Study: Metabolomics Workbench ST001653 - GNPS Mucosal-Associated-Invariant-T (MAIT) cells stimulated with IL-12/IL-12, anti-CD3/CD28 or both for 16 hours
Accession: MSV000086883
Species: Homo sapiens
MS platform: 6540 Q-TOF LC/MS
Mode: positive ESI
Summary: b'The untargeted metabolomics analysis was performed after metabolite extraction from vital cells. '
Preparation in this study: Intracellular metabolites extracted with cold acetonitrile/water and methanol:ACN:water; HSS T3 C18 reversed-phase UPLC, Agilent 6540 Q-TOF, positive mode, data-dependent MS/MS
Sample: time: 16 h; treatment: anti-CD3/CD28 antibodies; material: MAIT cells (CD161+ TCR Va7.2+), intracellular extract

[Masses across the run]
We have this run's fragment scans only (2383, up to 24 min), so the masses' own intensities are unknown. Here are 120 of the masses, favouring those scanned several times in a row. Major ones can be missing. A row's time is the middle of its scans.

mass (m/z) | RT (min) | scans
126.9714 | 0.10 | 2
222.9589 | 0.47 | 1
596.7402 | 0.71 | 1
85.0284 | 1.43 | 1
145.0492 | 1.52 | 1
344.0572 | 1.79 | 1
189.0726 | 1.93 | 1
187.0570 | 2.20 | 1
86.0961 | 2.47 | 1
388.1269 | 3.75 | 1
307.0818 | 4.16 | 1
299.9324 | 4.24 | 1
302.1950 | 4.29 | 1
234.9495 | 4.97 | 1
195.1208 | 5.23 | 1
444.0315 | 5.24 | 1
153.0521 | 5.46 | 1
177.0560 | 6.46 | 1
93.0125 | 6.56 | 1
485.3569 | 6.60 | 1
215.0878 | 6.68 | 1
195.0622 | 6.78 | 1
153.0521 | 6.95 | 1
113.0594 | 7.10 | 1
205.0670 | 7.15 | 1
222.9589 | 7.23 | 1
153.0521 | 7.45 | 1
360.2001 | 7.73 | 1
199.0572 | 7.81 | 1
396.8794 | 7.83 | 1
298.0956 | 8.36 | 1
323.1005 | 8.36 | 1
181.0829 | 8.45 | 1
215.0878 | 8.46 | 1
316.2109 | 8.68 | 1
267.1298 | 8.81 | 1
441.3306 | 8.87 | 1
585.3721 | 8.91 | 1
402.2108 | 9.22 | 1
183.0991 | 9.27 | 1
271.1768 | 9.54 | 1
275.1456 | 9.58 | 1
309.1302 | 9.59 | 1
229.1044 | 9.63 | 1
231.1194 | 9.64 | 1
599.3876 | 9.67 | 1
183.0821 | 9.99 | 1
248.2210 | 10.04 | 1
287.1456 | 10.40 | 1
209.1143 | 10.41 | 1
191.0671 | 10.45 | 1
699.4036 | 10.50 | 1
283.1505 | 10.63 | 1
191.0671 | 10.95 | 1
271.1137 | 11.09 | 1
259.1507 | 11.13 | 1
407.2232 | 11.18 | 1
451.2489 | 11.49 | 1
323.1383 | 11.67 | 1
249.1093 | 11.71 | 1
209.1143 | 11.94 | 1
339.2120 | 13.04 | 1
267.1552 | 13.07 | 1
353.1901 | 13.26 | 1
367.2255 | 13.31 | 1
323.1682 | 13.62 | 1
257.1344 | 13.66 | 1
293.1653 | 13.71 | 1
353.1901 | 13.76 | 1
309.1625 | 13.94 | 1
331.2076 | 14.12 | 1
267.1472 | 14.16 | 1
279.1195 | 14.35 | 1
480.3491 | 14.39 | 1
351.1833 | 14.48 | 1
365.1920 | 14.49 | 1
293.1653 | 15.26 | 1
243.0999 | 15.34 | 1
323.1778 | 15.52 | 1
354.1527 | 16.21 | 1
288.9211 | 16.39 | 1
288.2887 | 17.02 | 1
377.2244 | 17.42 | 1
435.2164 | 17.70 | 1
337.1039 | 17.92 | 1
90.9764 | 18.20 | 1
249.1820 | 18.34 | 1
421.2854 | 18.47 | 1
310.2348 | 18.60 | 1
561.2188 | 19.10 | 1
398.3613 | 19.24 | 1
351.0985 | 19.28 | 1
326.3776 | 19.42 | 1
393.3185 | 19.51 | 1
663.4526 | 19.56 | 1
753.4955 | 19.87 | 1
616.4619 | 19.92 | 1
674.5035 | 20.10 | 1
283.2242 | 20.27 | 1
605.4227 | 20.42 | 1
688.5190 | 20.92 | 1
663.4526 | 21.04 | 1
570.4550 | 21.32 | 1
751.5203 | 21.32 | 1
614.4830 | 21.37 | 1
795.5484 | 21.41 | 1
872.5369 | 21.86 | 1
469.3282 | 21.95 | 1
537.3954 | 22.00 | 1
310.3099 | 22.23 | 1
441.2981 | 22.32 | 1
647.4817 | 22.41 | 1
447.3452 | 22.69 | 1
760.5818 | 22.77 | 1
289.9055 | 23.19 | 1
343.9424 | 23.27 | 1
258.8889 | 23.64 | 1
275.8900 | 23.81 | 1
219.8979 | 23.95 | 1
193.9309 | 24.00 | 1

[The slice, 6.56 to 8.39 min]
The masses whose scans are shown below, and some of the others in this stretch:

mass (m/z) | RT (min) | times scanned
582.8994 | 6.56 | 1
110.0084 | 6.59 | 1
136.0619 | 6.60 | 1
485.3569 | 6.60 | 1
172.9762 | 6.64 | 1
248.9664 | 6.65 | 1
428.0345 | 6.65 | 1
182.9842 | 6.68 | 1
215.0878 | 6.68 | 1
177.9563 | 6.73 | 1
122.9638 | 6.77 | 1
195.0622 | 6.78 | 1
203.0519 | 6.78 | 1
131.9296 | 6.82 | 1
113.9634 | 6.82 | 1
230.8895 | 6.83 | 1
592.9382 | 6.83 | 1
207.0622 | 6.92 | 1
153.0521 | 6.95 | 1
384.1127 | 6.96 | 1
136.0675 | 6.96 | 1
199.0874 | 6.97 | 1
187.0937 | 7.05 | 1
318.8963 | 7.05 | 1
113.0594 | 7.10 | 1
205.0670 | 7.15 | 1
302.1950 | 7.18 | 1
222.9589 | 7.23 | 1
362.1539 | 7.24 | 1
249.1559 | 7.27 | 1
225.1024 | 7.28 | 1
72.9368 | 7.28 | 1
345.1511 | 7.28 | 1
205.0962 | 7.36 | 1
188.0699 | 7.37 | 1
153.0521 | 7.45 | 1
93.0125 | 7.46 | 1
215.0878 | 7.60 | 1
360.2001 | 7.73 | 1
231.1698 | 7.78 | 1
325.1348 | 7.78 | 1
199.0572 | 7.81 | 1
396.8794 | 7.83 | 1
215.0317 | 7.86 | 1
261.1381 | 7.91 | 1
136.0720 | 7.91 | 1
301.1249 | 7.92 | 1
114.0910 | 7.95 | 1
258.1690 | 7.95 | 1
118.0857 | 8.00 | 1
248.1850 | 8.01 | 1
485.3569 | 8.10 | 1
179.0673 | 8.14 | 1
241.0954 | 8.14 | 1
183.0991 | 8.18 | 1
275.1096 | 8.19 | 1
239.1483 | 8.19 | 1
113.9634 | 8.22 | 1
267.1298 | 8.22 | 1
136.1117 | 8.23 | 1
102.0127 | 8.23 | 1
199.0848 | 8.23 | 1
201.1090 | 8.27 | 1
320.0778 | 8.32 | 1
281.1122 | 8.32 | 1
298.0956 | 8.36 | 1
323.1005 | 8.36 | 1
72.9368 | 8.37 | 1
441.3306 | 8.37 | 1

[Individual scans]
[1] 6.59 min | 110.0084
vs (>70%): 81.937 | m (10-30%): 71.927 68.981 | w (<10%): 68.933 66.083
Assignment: Likely inorganic or metal-containing ion. This scan alone may not settle the call. (p = 0.77)

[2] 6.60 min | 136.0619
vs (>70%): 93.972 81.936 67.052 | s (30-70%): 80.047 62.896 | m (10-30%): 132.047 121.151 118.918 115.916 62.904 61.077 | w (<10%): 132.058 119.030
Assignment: Best ion formula, uncertain: C5H6N5+. Some main peaks are unassigned, so the spectrum may be mixed.

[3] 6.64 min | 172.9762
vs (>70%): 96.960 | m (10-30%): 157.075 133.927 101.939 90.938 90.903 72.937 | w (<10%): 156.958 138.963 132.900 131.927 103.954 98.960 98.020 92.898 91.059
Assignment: Likely inorganic or metal-containing ion. (p = 0.65)

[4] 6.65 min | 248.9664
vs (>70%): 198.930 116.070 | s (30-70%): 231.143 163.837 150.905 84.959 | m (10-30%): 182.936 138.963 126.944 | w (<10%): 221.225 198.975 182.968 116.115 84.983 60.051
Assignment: Likely inorganic or metal-containing ion. (p = 0.65)

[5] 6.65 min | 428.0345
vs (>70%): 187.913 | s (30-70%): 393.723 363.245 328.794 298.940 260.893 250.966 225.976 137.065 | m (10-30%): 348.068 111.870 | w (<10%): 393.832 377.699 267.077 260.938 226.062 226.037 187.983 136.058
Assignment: Likely inorganic or metal-containing ion. (p = 0.65)

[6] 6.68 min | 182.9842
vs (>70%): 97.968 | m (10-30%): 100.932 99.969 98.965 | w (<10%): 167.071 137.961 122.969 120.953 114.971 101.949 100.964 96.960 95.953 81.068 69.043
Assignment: Likely inorganic or metal-containing ion. (p = 0.80)

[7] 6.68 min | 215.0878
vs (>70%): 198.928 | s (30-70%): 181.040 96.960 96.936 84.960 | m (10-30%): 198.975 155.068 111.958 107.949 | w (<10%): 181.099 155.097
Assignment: Best ion formula, uncertain: C14H15S+. This scan alone may not settle the call. Some main peaks are unassigned, so the spectrum may be mixed.

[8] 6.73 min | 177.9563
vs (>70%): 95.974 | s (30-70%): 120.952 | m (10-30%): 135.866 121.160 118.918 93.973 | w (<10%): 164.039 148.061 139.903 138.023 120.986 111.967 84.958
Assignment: Likely inorganic or metal-containing ion. (p = 0.65)

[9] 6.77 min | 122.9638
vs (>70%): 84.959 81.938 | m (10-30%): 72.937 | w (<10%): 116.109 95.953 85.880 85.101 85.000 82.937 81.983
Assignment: Likely inorganic or metal-containing ion. (p = 0.80)

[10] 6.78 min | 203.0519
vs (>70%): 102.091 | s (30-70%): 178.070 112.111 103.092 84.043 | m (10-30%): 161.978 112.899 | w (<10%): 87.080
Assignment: Formula: undetermined. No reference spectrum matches.

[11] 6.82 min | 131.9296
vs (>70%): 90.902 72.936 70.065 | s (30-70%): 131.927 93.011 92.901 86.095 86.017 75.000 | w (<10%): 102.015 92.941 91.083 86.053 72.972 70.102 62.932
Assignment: Likely inorganic or metal-containing ion. (p = 0.80)

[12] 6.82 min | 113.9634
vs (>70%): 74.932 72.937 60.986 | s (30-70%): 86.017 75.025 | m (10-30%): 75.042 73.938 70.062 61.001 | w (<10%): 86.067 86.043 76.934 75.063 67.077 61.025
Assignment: Likely inorganic or metal-containing ion. (p = 0.80)

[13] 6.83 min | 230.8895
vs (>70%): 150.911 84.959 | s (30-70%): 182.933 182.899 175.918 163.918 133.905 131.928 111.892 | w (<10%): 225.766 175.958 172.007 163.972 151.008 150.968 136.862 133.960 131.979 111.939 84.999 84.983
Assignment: Likely inorganic or metal-containing ion. (p = 0.65)

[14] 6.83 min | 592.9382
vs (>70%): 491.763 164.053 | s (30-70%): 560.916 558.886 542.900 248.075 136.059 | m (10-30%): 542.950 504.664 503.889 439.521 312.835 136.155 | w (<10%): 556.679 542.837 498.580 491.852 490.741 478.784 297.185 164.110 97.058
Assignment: Likely inorganic or metal-containing ion. (p = 0.65)

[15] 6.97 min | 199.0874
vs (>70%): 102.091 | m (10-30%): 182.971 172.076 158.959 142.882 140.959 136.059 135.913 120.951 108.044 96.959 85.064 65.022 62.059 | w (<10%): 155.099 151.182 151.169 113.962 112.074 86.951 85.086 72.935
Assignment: Precursor loses HCN to 172.076. Formula: undetermined. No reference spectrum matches.

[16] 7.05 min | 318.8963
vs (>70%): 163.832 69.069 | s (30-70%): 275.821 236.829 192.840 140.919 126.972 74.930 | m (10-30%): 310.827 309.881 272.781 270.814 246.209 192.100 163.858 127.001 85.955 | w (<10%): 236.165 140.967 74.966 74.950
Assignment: Likely inorganic or metal-containing ion. (p = 0.65)

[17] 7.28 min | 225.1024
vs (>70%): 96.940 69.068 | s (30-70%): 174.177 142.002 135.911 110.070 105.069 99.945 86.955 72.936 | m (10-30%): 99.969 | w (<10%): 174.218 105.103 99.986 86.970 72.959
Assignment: Formula: undetermined. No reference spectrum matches.

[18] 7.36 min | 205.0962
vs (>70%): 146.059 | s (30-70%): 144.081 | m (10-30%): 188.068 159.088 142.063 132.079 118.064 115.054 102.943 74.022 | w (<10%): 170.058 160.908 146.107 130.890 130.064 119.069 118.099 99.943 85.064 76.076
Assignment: Putatively Tryptophan (C11H12N2O2, [M+H]+): NC(Cc1c[nH]c2ccccc12)C(=O)O. (Organoheterocyclic compounds > Indoles and derivatives).
Peak formulas, by exact mass: 115.054 C9H7+; 118.064 C8H8N+ (*c1c[nH]c2ccccc12); 130.064 C9H8N+ indolylmethyl (quinolinium); 144.081 C10H10N+; 146.059 C9H8NO+

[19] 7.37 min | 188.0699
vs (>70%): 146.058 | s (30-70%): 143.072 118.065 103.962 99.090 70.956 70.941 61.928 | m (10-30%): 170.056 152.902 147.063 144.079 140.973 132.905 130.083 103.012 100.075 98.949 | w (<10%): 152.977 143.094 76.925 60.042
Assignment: Appears at about the same time as scan 18, and together they fit one molecule, C11H12N2O2, as [M+H]+ there and [M+H-NH3]+ here. So this ion is probably C11H10NO2+.

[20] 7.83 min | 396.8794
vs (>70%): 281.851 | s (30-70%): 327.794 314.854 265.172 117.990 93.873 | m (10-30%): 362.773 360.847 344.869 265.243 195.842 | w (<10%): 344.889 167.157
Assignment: Likely inorganic or metal-containing ion. (p = 0.65)

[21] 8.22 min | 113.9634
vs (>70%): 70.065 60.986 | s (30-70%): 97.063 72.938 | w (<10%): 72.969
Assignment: Likely inorganic or metal-containing ion. (p = 0.80)

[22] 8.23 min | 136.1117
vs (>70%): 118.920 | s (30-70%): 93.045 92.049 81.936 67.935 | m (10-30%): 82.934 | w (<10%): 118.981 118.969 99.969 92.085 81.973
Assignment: Best ion formula, uncertain: C9H14N+. Some main peaks are unassigned, so the spectrum may be mixed.

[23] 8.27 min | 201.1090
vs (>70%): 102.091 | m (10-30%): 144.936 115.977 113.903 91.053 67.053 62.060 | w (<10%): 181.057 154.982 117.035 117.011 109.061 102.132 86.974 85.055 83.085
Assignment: Formula: undetermined. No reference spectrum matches.

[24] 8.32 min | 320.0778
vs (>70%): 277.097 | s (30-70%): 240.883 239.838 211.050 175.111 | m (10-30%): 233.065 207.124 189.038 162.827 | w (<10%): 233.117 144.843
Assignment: Ion formula C11H15N5NaO3S+; adduct and structure open. Another ion of the same compound would help confirm this. Some main peaks are unassigned, so the spectrum may be mixed.

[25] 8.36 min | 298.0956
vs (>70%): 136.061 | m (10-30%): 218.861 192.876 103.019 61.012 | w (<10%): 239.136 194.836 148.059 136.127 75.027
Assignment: Tentatively 5'-methylthioadenosine, CSCC1OC(n2cnc3c(N)ncnc32)C(O)C1O (C11H15N5O3S, [M+H]+). (p = 0.50). Class: 5'-deoxyribonucleosides. This scan alone may not settle the call.
Peak formulas, by exact mass: 75.027 C3H7S+; 136.061 C5H6N5+
Candidates for C11H15N5O3S [M+H]+, with the chance of each: 5'-methylthioadenosine, CSCC1OC(n2cnc3c(N)ncnc32)C(O)C1O: 50%; other: 50%

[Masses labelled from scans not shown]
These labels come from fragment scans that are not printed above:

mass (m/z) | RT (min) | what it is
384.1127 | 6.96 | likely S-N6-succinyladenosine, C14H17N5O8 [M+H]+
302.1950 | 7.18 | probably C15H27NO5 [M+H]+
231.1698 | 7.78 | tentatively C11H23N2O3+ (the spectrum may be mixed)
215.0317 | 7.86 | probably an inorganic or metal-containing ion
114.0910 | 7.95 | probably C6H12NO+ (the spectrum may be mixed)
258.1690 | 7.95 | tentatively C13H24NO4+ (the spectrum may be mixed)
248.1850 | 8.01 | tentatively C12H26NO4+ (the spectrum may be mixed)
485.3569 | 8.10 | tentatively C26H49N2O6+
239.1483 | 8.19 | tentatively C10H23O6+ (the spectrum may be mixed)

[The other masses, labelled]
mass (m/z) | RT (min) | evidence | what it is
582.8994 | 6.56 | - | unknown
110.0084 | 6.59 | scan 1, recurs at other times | probably an inorganic or metal-containing ion (perhaps background, or a peak's tail)
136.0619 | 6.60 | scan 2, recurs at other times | tentatively C5H6N5+ (the spectrum may be mixed) (perhaps background, or a peak's tail)
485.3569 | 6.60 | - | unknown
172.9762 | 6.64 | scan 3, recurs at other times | probably an inorganic or metal-containing ion (perhaps background, or a peak's tail)
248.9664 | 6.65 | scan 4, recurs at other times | probably an inorganic or metal-containing ion (perhaps background, or a peak's tail)
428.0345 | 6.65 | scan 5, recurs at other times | probably an inorganic or metal-containing ion (perhaps background, or a peak's tail)
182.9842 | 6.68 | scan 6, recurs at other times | probably an inorganic or metal-containing ion (perhaps background, or a peak's tail)
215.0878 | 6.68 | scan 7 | tentatively C14H15S+ (the spectrum may be mixed)
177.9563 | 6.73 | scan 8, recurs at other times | probably an inorganic or metal-containing ion (perhaps background, or a peak's tail)
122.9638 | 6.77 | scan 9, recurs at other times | probably an inorganic or metal-containing ion (perhaps background, or a peak's tail)
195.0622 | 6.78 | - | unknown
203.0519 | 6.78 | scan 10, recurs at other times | unknown (perhaps background, or a peak's tail)
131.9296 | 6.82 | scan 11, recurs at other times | probably an inorganic or metal-containing ion (perhaps background, or a peak's tail)
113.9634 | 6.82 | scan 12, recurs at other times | probably an inorganic or metal-containing ion (perhaps background, or a peak's tail)
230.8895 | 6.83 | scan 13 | probably an inorganic or metal-containing ion
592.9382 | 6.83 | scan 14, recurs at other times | probably an inorganic or metal-containing ion (perhaps background, or a peak's tail)
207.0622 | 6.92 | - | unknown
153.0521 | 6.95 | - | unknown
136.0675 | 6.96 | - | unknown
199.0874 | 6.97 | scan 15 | unknown
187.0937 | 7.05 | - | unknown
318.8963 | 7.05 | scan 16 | probably an inorganic or metal-containing ion
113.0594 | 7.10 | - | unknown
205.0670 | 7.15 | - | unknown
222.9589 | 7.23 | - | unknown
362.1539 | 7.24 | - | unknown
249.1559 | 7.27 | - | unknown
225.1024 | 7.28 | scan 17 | unknown
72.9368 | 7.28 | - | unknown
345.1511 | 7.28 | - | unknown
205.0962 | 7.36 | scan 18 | putatively Tryptophan, C11H12N2O2 [M+H]+
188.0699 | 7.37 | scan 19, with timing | probably [M+H-NH3]+ of the molecule that gives 205.0962 (putatively Tryptophan)
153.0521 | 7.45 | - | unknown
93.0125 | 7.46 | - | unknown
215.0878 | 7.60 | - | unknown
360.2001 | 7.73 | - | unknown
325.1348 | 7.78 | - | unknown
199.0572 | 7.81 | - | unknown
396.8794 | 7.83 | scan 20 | probably an inorganic or metal-containing ion
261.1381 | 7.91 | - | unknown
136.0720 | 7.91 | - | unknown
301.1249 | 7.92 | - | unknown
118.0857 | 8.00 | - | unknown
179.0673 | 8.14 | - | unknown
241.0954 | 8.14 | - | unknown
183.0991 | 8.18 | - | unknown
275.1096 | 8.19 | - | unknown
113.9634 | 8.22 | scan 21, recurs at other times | probably an inorganic or metal-containing ion (perhaps background, or a peak's tail)
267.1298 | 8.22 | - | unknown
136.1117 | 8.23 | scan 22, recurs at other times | tentatively C9H14N+ (the spectrum may be mixed) (perhaps background, or a peak's tail)
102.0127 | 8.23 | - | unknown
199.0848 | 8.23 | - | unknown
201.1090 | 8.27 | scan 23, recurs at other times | unknown (perhaps background, or a peak's tail)
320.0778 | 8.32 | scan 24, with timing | probably [M+Na]+ of the molecule that gives 298.0956 (tentatively 5'-methylthioadenosine)
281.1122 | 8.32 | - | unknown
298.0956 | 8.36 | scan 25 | tentatively 5'-methylthioadenosine, C11H15N5O3S [M+H]+
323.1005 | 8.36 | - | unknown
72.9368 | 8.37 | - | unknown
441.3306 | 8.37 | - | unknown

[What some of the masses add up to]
- At 7.36 min, 2 masses probably come from one molecule, putatively Tryptophan (C11H12N2O2): 205.0962 [M+H]+ and 188.0699 [M+H-NH3]+.
- At 8.36 min, 2 masses probably come from one molecule, tentatively 5'-methylthioadenosine (C11H15N5O3S): 298.0956 [M+H]+ and 320.0778 [M+Na]+.